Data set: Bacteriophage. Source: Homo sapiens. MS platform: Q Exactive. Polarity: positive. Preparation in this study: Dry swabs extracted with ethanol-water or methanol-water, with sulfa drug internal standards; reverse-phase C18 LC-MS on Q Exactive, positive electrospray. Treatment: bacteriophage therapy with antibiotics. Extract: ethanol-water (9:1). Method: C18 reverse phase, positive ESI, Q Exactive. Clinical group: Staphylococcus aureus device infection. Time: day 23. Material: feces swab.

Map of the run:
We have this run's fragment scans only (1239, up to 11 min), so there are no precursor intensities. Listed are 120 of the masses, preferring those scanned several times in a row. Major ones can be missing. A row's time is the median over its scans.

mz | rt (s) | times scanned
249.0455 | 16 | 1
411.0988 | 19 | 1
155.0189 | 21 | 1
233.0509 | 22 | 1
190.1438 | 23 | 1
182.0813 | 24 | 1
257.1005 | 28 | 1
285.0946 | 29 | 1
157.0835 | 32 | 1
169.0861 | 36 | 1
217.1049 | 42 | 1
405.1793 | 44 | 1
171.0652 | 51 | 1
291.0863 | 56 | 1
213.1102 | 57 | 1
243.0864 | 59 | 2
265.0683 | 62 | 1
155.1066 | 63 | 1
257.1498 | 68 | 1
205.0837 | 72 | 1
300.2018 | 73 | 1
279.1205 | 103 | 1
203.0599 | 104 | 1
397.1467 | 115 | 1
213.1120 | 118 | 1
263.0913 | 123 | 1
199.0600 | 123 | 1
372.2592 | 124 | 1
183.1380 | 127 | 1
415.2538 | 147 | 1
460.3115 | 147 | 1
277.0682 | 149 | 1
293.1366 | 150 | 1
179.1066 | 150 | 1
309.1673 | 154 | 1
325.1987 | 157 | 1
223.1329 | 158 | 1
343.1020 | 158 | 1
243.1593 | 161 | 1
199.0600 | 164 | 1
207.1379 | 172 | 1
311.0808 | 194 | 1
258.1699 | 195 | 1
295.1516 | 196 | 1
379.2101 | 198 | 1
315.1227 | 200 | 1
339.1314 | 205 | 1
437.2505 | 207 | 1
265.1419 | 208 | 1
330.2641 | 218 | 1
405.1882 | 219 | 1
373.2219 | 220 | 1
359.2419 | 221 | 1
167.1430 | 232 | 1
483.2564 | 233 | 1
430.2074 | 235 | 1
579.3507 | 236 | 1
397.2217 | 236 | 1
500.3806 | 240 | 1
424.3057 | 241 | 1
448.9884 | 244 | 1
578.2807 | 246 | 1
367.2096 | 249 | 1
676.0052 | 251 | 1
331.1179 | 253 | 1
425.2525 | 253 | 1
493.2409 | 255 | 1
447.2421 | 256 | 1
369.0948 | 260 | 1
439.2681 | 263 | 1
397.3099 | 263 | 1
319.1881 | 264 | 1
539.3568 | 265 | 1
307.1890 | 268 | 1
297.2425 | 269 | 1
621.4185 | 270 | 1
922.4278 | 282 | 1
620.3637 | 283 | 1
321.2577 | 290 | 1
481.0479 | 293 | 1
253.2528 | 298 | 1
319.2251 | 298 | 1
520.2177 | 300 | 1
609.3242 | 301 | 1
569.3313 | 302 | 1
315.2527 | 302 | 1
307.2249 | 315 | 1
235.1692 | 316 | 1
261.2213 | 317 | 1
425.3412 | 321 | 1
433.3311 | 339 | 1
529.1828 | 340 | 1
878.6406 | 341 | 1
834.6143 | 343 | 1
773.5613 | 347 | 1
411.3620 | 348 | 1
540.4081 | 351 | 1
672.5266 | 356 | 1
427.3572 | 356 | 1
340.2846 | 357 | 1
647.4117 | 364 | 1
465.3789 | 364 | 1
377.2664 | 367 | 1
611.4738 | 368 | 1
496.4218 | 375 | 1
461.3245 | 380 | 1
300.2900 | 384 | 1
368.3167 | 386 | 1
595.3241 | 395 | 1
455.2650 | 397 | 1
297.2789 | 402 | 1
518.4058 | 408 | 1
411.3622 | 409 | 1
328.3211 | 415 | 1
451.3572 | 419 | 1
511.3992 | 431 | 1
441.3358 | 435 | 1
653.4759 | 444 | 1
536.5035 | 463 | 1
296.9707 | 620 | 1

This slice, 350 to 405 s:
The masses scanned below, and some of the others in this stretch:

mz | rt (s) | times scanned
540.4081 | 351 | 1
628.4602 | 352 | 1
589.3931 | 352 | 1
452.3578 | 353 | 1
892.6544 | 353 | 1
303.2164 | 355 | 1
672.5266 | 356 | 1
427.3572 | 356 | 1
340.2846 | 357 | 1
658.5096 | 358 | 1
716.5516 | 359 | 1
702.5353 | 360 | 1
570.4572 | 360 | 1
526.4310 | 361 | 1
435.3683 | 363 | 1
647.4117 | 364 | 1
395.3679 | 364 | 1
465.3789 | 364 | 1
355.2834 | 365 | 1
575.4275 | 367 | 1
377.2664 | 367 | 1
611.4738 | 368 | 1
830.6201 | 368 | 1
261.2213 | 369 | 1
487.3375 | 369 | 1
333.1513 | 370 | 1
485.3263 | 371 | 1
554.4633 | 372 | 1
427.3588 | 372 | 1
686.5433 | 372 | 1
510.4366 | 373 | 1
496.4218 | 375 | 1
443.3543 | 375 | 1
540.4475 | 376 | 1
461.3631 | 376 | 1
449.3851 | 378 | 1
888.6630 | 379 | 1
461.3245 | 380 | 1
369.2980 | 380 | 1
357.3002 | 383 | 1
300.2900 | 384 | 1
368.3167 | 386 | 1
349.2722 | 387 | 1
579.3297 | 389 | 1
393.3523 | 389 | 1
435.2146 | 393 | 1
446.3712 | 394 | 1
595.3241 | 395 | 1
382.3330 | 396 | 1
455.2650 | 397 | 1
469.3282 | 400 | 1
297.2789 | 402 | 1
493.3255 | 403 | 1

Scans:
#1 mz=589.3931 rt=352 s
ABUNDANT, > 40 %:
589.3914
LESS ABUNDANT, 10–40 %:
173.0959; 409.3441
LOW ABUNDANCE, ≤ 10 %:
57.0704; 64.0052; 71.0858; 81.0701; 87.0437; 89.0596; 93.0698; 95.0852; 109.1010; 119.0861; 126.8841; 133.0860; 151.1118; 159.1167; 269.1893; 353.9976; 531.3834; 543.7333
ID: Ion C29H58NaO10+, likely [M+Na]+ of C29H58O10; structure open. Class: Carboxylic acids and derivatives. This ion alone may not settle the call.
Peaks:
  m/z 589.3914 C29H58NaO10+ precursor
  m/z 269.1893 C19H25O+
  m/z 173.0959 C12H13O+
  m/z 159.1167 C12H15+
  m/z 151.1118 C10H15O+
  m/z 133.0860 C6H13O3+
  m/z 119.0861 C9H11+
  m/z 109.1010 C8H13+
  m/z 95.0852 C7H11+
  m/z 93.0698 C7H9+
  m/z 89.0596 C4H9O2+
  m/z 87.0437 C4H7O2+
  m/z 81.0701 C6H9+
  m/z 71.0858 C5H11+
  m/z 57.0704 C4H9+

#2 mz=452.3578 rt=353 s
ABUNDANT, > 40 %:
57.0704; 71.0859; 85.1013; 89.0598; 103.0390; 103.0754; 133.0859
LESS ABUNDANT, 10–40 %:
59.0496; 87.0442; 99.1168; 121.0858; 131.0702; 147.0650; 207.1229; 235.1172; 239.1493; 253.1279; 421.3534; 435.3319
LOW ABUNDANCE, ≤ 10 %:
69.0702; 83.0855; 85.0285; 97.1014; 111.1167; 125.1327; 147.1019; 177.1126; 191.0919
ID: Ion C23H50NO7+, likely [M+NH4]+ of C23H46O7; structure open. Class: Carboxylic acids and derivatives.
Peaks:
  m/z 435.3319 C23H47O7+ (NH3 lost)
  m/z 253.1279 C10H21O7+
  m/z 239.1493 C10H23O6+
  m/z 235.1172 C10H19O6+
  m/z 207.1229 C9H19O5+
  m/z 191.0919 C8H15O5+
  m/z 177.1126 C8H17O4+
  m/z 147.1019 C7H15O3+
  m/z 147.0650 C6H11O4+
  m/z 133.0859 C6H13O3+
  m/z 131.0702 C6H11O3+
  m/z 125.1327 C9H17+
  m/z 121.0858 C5H13O3+
  m/z 111.1167 C8H15+
  m/z 103.0754 C5H11O2+
  m/z 103.0390 C4H7O3+
  m/z 99.1168 C7H15+
  m/z 97.1014 C7H13+
  m/z 89.0598 C4H9O2+
  m/z 87.0442 C4H7O2+
  m/z 85.1013 C6H13+
  m/z 85.0285 C4H5O2+
  m/z 83.0855 C6H11+
  m/z 71.0859 C5H11+
  m/z 69.0702 C5H9+
  m/z 59.0496 C3H7O+
  m/z 57.0704 C4H9+

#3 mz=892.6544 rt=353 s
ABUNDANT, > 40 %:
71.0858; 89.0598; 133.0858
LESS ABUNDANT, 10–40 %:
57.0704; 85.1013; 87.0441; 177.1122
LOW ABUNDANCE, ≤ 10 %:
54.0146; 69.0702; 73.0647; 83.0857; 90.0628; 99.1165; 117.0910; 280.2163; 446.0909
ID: Ion C44H94NO16+, likely [M+NH4]+ of C44H90O16; structure open. Class: Organooxygen compounds.
Peaks:
  m/z 177.1122 C8H17O4+
  m/z 133.0858 C6H13O3+
  m/z 117.0910 C6H13O2+
  m/z 99.1165 C7H15+
  m/z 89.0598 C4H9O2+
  m/z 87.0441 C4H7O2+
  m/z 85.1013 C6H13+
  m/z 83.0857 C6H11+
  m/z 73.0647 C4H9O+
  m/z 71.0858 C5H11+
  m/z 69.0702 C5H9+
  m/z 57.0704 C4H9+

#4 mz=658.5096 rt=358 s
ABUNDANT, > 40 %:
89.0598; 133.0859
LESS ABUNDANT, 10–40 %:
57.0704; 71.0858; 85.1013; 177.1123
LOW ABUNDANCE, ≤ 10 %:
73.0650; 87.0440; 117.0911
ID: Tentatively C13-Alcohol-10-ethoxylate, CCCCCCCCCCCCCOCCOCCOCCOCCOCCOCCOCCOCCOCCOCCO or a related isomer (C33H68O11, [M+NH4]+). Class: Organooxygen compounds.
Peaks:
  m/z 177.1123 C8H17O4+
  m/z 133.0859 C6H13O3+
  m/z 117.0911 C6H13O2+
  m/z 89.0598 C4H9O2+
  m/z 87.0440 C4H7O2+
  m/z 85.1013 C6H13+
  m/z 73.0650 C4H9O+
  m/z 71.0858 C5H11+
  m/z 57.0704 C4H9+
Chance of each structure for C33H68O11 [M+NH4]+:
  C13-Alcohol-10-ethoxylate, CCCCCCCCCCCCCOCCOCCOCCOCCOCCOCCOCCOCCOCCOCCO 0.38
  CC(C)CCCCCCCCCCOCCOCCOCCOCCOCCOCCOCCOCCOCCOCCO 0.04
  something else 0.58

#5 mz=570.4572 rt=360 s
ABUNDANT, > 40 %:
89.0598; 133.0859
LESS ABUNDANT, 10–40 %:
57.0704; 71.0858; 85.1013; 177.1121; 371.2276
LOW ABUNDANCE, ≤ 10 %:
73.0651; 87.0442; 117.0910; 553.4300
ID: Tentatively CCCCCCCCCCCCCOCCOCCOCCOCCOCCOCCOCCOCCO or a related isomer (C29H60O9, [M+NH4]+). Class: Organooxygen compounds.
Peaks:
  m/z 553.4300 C29H61O9+ (NH3 lost)
  m/z 371.2276 C16H35O9+
  m/z 177.1121 C8H17O4+
  m/z 133.0859 C6H13O3+
  m/z 117.0910 C6H13O2+
  m/z 89.0598 C4H9O2+
  m/z 87.0442 C4H7O2+
  m/z 85.1013 C6H13+
  m/z 73.0651 C4H9O+
  m/z 71.0858 C5H11+
  m/z 57.0704 C4H9+
Chance of each structure for C29H60O9 [M+NH4]+:
  CCCCCCCCCCCCCOCCOCCOCCOCCOCCOCCOCCOCCO 0.41
  CC(C)CCCCCCCCCCOCCOCCOCCOCCOCCOCCOCCOCCO 0.10
  something else 0.49

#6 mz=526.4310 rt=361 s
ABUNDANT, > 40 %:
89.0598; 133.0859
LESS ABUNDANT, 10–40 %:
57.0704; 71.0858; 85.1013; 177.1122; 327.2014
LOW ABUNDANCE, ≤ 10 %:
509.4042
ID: Tentatively CCCCCCCCCCCCCOCCOCCOCCOCCOCCOCCOCCO or a related isomer (C27H56O8, [M+NH4]+). Class: Organooxygen compounds.
Peaks:
  m/z 509.4042 C27H57O8+ (NH3 lost)
  m/z 327.2014 C14H31O8+
  m/z 85.1013 C6H13+
  m/z 71.0858 C5H11+
  m/z 57.0704 C4H9+

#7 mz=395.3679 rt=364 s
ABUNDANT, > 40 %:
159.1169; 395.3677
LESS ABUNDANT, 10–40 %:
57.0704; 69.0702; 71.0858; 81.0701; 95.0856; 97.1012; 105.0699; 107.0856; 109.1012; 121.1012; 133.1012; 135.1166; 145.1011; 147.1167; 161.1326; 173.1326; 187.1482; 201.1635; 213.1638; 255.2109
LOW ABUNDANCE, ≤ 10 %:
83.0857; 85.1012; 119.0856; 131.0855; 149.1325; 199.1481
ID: Ion C29H47+, likely [M+H-2H2O]+ of C29H50O2; structure open. Class: Steroids and steroid derivatives.
Peaks:
  m/z 395.3677 C29H47+ precursor
  m/z 255.2109 C19H27+
  m/z 213.1638 C16H21+
  m/z 201.1635 C15H21+
  m/z 199.1481 C15H19+
  m/z 187.1482 C14H19+
  m/z 173.1326 C13H17+
  m/z 161.1326 C12H17+
  m/z 159.1169 C12H15+
  m/z 149.1325 C11H17+
  m/z 147.1167 C11H15+
  m/z 145.1011 C11H13+
  m/z 135.1166 C10H15+
  m/z 133.1012 C10H13+
  m/z 131.0855 C10H11+
  m/z 121.1012 C9H13+
  m/z 119.0856 C9H11+
  m/z 109.1012 C8H13+
  m/z 107.0856 C8H11+
  m/z 105.0699 C8H9+
  m/z 97.1012 C7H13+
  m/z 95.0856 C7H11+
  m/z 85.1012 C6H13+
  m/z 83.0857 C6H11+
  m/z 81.0701 C6H9+
  m/z 71.0858 C5H11+
  m/z 69.0702 C5H9+
  m/z 57.0704 C4H9+

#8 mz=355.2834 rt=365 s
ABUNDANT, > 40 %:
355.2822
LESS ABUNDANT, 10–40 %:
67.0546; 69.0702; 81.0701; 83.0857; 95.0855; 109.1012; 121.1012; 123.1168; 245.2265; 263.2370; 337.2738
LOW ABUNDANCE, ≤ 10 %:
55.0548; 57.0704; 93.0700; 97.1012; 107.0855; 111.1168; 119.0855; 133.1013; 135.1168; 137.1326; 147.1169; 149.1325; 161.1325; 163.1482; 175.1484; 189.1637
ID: C21H38O4, seen as [M+H]+: MG 18:2. The chain is known only by its carbons and double bonds. Compound class: monoacylglycerol.
Peaks:
  m/z 355.2822 C21H39O4+ precursor
  m/z 337.2738 C21H37O3+ (H2O lost)
  m/z 263.2370 C18H31O+ (C3H8O3 lost)
  m/z 245.2265 C18H29+
  m/z 189.1637 C14H21+
  m/z 175.1484 C13H19+
  m/z 163.1482 C12H19+
  m/z 161.1325 C12H17+
  m/z 149.1325 C11H17+
  m/z 147.1169 C11H15+
  m/z 137.1326 C10H17+
  m/z 135.1168 C10H15+
  m/z 133.1013 C10H13+
  m/z 123.1168 C9H15+
  m/z 121.1012 C9H13+
  m/z 119.0855 C9H11+
  m/z 111.1168 C8H15+
  m/z 109.1012 C8H13+
  m/z 107.0855 C8H11+
  m/z 97.1012 C7H13+
  m/z 95.0855 C7H11+
  m/z 93.0700 C7H9+
  m/z 83.0857 C6H11+
  m/z 81.0701 C6H9+

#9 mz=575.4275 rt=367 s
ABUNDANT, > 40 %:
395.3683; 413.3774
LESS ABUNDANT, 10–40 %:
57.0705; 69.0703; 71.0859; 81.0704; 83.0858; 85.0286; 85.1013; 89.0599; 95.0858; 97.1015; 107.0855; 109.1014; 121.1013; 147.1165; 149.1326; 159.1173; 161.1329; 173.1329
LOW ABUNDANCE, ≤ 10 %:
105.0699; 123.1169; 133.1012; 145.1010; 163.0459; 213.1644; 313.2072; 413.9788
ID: Fragments with one fitting formula: 173.1329 C13H17+, 161.1329 C12H17+, 159.1173 C12H15+, 149.1326 C11H17+, 147.1165 C11H15+, 145.1010 C11H13+, 133.1012 C10H13+, 123.1169 C9H15+, 121.1013 C9H13+, 109.1014 C8H13+, 107.0855 C8H11+, 105.0699 C8H9+, 97.1015 C7H13+, 95.0858 C7H11+, 89.0599 C4H9O2+, 85.1013 C6H13+, 85.0286 C4H5O2+, 83.0858 C6H11+, 81.0704 C6H9+, 71.0859 C5H11+, 69.0703 C5H9+. Commonly read as 89.0599 (polyethylene glycol unit), though other structures fit. Formula candidates: C30H59N2O8+ 0.14. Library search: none.

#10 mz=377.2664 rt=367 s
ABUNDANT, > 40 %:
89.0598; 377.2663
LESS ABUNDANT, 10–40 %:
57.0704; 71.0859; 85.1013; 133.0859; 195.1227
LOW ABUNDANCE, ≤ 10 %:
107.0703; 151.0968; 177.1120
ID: Appears at about the same time as scan 8, and the two masses fit one molecule, C21H38O4, as [M+H]+ there and [M+Na]+ here. Probably MG 18:2, C21H38O4, as [M+Na]+. This ion alone may not settle the call.
Peaks:
  m/z 377.2663 C21H38NaO4+ precursor
  m/z 151.0968 C6H15O4+
  m/z 107.0703 C4H11O3+
  m/z 85.1013 C6H13+
  m/z 71.0859 C5H11+
  m/z 57.0704 C4H9+

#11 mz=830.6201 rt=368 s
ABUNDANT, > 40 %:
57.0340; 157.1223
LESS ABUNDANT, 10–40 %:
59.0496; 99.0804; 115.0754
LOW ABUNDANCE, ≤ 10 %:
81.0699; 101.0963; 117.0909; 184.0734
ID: Best ion formula, uncertain: C42H88NO14+.
Peaks:
  m/z 157.1223 C9H17O2+
  m/z 117.0909 C6H13O2+
  m/z 115.0754 C6H11O2+
  m/z 101.0963 C6H13O+
  m/z 99.0804 C6H11O+
  m/z 81.0699 C6H9+
  m/z 59.0496 C3H7O+
  m/z 57.0340 C3H5O+
Chance of each structure for C42H84O14 [M+NH4]+:
  C=CCOCC(C)OCC(C)OCC(C)OCC(C)OCC(C)OCC(C)OCC(C)OCC(C)OCC(C)OCC(C)OCC(C)OCC(C)OCC(C)O (in silico) 0.08
  C=CCOC(C)COC(C)COC(C)COC(C)COC(C)COC(C)COC(C)COC(C)COC(C)COC(C)COC(C)COC(C)COC(C)CO (in silico) 0.05
  something else 0.87

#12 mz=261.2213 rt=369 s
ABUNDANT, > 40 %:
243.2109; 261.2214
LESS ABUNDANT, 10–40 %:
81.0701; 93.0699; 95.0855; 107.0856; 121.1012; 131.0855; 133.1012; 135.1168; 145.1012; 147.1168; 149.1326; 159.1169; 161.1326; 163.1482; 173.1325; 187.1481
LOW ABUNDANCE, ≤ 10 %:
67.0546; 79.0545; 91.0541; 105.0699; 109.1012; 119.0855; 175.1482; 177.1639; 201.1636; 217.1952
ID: A weak lead: FA 18:3, C18H30O2, [M+H-H2O]+.
Peaks:
  m/z 261.2214 C18H29O+ precursor
  m/z 243.2109 C18H27+ (H2O lost)
  m/z 217.1952 C16H25+ (C2H4O lost)
  m/z 201.1636 C15H21+ (C3H8O lost)
  m/z 187.1481 C14H19+ (C4H10O lost)
  m/z 177.1639 C13H21+ (C5H8O lost)
  m/z 175.1482 C13H19+ (C5H10O lost)
  m/z 173.1325 C13H17+ (C5H12O lost)
  m/z 163.1482 C12H19+ (C6H10O lost)
  m/z 161.1326 C12H17+
  m/z 159.1169 C12H15+
  m/z 149.1326 C11H17+
  m/z 147.1168 C11H15+
  m/z 145.1012 C11H13+
  m/z 135.1168 C10H15+
  m/z 133.1012 C10H13+
  m/z 131.0855 C10H11+
  m/z 121.1012 C9H13+
  m/z 119.0855 C9H11+
  m/z 109.1012 C8H13+
  m/z 107.0856 C8H11+
  m/z 105.0699 C8H9+
  m/z 95.0855 C7H11+
  m/z 93.0699 C7H9+
  m/z 91.0541 C7H7+
  m/z 81.0701 C6H9+
  m/z 79.0545 C6H7+
  m/z 67.0546 C5H7+

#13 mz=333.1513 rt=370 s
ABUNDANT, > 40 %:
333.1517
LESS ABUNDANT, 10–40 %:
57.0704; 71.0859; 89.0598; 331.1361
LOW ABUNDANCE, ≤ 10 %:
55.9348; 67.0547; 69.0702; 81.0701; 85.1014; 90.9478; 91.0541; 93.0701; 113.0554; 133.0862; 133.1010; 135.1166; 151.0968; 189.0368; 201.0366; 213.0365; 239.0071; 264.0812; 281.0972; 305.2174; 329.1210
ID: Fragments with one fitting formula: 151.0968 C6H15O4+, 135.1166 C10H15+, 133.1010 C10H13+, 133.0862 C6H13O3+, 93.0701 C7H9+, 91.0541 C7H7+, 89.0598 C4H9O2+, 85.1014 C6H13+, 81.0701 C6H9+, 71.0859 C5H11+, 69.0702 C5H9+, 67.0547 C5H7+, 57.0704 C4H9+. Commonly read as 133.0862 (polyethylene glycol unit), 89.0598 (polyethylene glycol unit), though other structures fit. No confident formula. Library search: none.

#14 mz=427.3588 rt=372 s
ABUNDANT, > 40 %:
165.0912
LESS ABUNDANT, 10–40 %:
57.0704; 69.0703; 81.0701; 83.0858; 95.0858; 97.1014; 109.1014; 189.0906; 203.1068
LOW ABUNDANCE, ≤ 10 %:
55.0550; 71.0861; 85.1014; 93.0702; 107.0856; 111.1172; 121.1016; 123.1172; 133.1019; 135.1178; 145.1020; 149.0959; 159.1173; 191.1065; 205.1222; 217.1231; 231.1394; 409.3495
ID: Ion C29H47O2+, likely [M+H]+ of C29H46O2; structure open. Class: Prenol lipids.
Peaks:
  m/z 217.1231 C14H17O2+
  m/z 205.1222 C13H17O2+
  m/z 203.1068 C13H15O2+
  m/z 191.1065 C12H15O2+
  m/z 189.0906 C12H13O2+
  m/z 165.0912 C10H13O2+
  m/z 159.1173 C12H15+
  m/z 149.0959 C10H13O+
  m/z 145.1020 C11H13+
  m/z 135.1178 C10H15+
  m/z 133.1019 C10H13+
  m/z 123.1172 C9H15+
  m/z 121.1016 C9H13+
  m/z 111.1172 C8H15+
  m/z 109.1014 C8H13+
  m/z 107.0856 C8H11+
  m/z 97.1014 C7H13+
  m/z 95.0858 C7H11+
  m/z 93.0702 C7H9+
  m/z 85.1014 C6H13+
  m/z 83.0858 C6H11+
  m/z 81.0701 C6H9+
  m/z 71.0861 C5H11+
  m/z 69.0703 C5H9+
  m/z 57.0704 C4H9+
  m/z 55.0550 C4H7+
Chance of each structure for C29H46O2 [M+H]+:
  CC(C)=CCCC(C)=CCCC(C)CCCC1(C)CCc2c(C)c(O)c(C)c(C)c2O1 0.49
  something else 0.51

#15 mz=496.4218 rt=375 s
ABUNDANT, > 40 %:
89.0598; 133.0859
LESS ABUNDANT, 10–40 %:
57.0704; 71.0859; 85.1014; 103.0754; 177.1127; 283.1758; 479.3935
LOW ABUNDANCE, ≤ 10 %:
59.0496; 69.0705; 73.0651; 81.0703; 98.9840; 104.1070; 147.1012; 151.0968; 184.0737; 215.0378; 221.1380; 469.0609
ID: Tentatively 3,6,9,12,15,18-Hexaoxadotriacontan-1-ol, CCCCCCCCCCCCCCOCCOCCOCCOCCOCCOCCO or a related isomer (C26H54O7, [M+NH4]+). Class: Organooxygen compounds.
Peaks:
  m/z 479.3935 C26H55O7+ (NH3 lost)
  m/z 283.1758 C12H27O7+
  m/z 151.0968 C6H15O4+
  m/z 147.1012 C7H15O3+
  m/z 103.0754 C5H11O2+
  m/z 85.1014 C6H13+
  m/z 81.0703 C6H9+
  m/z 73.0651 C4H9O+
  m/z 71.0859 C5H11+
  m/z 69.0705 C5H9+
  m/z 59.0496 C3H7O+
  m/z 57.0704 C4H9+

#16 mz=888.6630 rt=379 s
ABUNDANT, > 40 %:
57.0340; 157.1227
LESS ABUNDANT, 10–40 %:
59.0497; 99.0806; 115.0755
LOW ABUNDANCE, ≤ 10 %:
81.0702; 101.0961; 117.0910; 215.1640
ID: Best ion formula, uncertain: C45H94NO15+.
Peaks:
  m/z 215.1640 C12H23O3+
  m/z 157.1227 C9H17O2+
  m/z 117.0910 C6H13O2+
  m/z 115.0755 C6H11O2+
  m/z 101.0961 C6H13O+
  m/z 99.0806 C6H11O+
  m/z 81.0702 C6H9+
  m/z 59.0497 C3H7O+
  m/z 57.0340 C3H5O+
Chance of each structure for C45H90O15 [M+NH4]+:
  C=CCOC(C)COC(C)COC(C)COC(C)COC(C)COC(C)COC(C)COC(C)COC(C)COC(C)COC(C)COC(C)COC(C)COC(C)CO (in silico) 0.10
  something else 0.90

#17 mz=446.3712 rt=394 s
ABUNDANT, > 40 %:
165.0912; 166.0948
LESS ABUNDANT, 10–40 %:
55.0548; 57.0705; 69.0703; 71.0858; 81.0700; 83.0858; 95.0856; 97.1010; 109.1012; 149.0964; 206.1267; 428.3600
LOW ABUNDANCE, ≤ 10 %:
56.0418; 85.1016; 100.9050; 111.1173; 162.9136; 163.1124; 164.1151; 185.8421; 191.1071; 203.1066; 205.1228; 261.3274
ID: The ion is C29H49O3+. The selected precursor is its M+1 isotope peak.

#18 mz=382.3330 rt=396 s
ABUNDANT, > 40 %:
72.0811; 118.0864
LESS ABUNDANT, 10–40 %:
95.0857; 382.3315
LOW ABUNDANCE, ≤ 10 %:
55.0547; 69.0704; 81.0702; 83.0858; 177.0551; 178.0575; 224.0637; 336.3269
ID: A weak lead: FA 18:1 amide of valine, C23H43NO3, [M+H]+.
Peaks:
  m/z 382.3315 C23H44NO3+ precursor
  m/z 336.3269 C22H42NO+ (CH2O2 lost)
  m/z 118.0864 C5H12NO2+
  m/z 95.0857 C7H11+
  m/z 83.0858 C6H11+
  m/z 81.0702 C6H9+
  m/z 72.0811 C4H10N+
  m/z 69.0704 C5H9+
  m/z 55.0547 C4H7+

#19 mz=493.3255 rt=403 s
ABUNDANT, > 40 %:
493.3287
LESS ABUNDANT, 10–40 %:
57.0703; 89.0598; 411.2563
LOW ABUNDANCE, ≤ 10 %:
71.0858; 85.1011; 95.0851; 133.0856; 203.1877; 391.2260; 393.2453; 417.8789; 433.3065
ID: Fragments with one fitting formula: 133.0856 C6H13O3+, 95.0851 C7H11+, 89.0598 C4H9O2+, 85.1011 C6H13+, 71.0858 C5H11+, 57.0703 C4H9+. Commonly read as 133.0856 (polyethylene glycol unit), 89.0598 (polyethylene glycol unit), though other structures fit. No confident formula. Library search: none.

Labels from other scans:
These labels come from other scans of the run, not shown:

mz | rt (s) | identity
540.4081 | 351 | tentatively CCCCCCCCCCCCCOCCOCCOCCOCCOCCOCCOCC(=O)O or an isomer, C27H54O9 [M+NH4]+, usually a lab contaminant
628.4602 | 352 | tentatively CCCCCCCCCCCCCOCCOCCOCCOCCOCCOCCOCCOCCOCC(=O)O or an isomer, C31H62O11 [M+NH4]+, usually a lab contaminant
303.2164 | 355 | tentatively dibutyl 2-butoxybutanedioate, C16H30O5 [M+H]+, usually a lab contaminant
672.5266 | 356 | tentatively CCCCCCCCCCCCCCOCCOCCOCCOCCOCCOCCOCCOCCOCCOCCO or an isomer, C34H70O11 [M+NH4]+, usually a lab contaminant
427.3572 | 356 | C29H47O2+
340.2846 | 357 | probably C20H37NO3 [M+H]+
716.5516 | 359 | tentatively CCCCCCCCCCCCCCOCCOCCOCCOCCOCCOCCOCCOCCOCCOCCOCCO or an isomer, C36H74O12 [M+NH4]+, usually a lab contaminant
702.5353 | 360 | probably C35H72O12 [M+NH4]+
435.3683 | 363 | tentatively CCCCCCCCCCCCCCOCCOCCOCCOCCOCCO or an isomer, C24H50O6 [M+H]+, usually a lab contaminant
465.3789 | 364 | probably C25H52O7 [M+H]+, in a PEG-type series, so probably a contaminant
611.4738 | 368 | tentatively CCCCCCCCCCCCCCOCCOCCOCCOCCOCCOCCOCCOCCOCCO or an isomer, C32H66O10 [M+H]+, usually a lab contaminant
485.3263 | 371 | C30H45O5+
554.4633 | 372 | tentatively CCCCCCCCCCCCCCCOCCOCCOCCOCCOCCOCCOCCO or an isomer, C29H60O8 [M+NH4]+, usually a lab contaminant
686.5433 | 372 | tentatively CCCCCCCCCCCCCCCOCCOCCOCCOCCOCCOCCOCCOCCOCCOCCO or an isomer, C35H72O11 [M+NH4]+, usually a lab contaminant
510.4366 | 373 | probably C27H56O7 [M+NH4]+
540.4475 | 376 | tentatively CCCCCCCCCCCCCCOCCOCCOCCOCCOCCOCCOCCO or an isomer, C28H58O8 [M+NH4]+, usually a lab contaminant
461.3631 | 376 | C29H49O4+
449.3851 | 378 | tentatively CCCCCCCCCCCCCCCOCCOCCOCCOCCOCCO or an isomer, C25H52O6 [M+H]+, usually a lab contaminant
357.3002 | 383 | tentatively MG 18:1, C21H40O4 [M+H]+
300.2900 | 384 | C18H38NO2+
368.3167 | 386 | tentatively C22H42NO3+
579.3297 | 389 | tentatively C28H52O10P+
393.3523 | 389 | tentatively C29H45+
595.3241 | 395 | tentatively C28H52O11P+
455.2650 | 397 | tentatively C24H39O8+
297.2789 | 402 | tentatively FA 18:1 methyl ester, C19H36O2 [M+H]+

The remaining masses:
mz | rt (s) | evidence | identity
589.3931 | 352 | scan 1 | probably C29H58O10 [M+Na]+
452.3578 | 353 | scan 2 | probably C23H46O7 [M+NH4]+, in a PEG-type series, so probably a contaminant
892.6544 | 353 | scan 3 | probably C44H90O16 [M+NH4]+, in a PEG-type series, so probably a contaminant
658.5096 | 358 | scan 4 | tentatively C13-Alcohol-10-ethoxylate or an isomer, C33H68O11 [M+NH4]+, usually a lab contaminant
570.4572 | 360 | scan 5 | tentatively CCCCCCCCCCCCCOCCOCCOCCOCCOCCOCCOCCOCCO or an isomer, C29H60O9 [M+NH4]+, usually a lab contaminant
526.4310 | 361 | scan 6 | tentatively CCCCCCCCCCCCCOCCOCCOCCOCCOCCOCCOCCO or an isomer, C27H56O8 [M+NH4]+, usually a lab contaminant
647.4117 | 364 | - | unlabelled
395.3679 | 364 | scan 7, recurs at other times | probably C29H50O2 [M+H-2H2O]+ (perhaps background, or a peak's tail)
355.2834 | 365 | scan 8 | putatively MG 18:2, C21H38O4 [M+H]+
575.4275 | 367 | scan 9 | unlabelled
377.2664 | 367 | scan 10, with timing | probably [M+Na]+ of the molecule that gives 355.2834 (putatively MG 18:2)
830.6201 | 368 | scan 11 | tentatively C42H88NO14+
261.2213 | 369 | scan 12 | tentatively FA 18:3, C18H30O2 [M+H-H2O]+
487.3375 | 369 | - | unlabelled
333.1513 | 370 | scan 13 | unlabelled
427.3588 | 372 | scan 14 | probably C29H46O2 [M+H]+
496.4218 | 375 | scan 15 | tentatively 3,6,9,12,15,18-Hexaoxadotriacontan-1-ol or an isomer, C26H54O7 [M+NH4]+, usually a lab contaminant
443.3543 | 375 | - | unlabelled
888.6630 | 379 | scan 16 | tentatively C45H94NO15+
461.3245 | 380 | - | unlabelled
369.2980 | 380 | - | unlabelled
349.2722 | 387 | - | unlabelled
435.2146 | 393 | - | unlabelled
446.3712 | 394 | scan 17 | perhaps an isotope peak of C29H49O3+
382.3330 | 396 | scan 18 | tentatively FA 18:1 amide of valine, C23H43NO3 [M+H]+
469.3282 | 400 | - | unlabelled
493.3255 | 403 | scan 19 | unlabelled

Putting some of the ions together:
- At 365 s, 2 masses probably come from one molecule, putatively MG 18:2 (C21H38O4): 355.2834 [M+H]+ and 377.2664 [M+Na]+.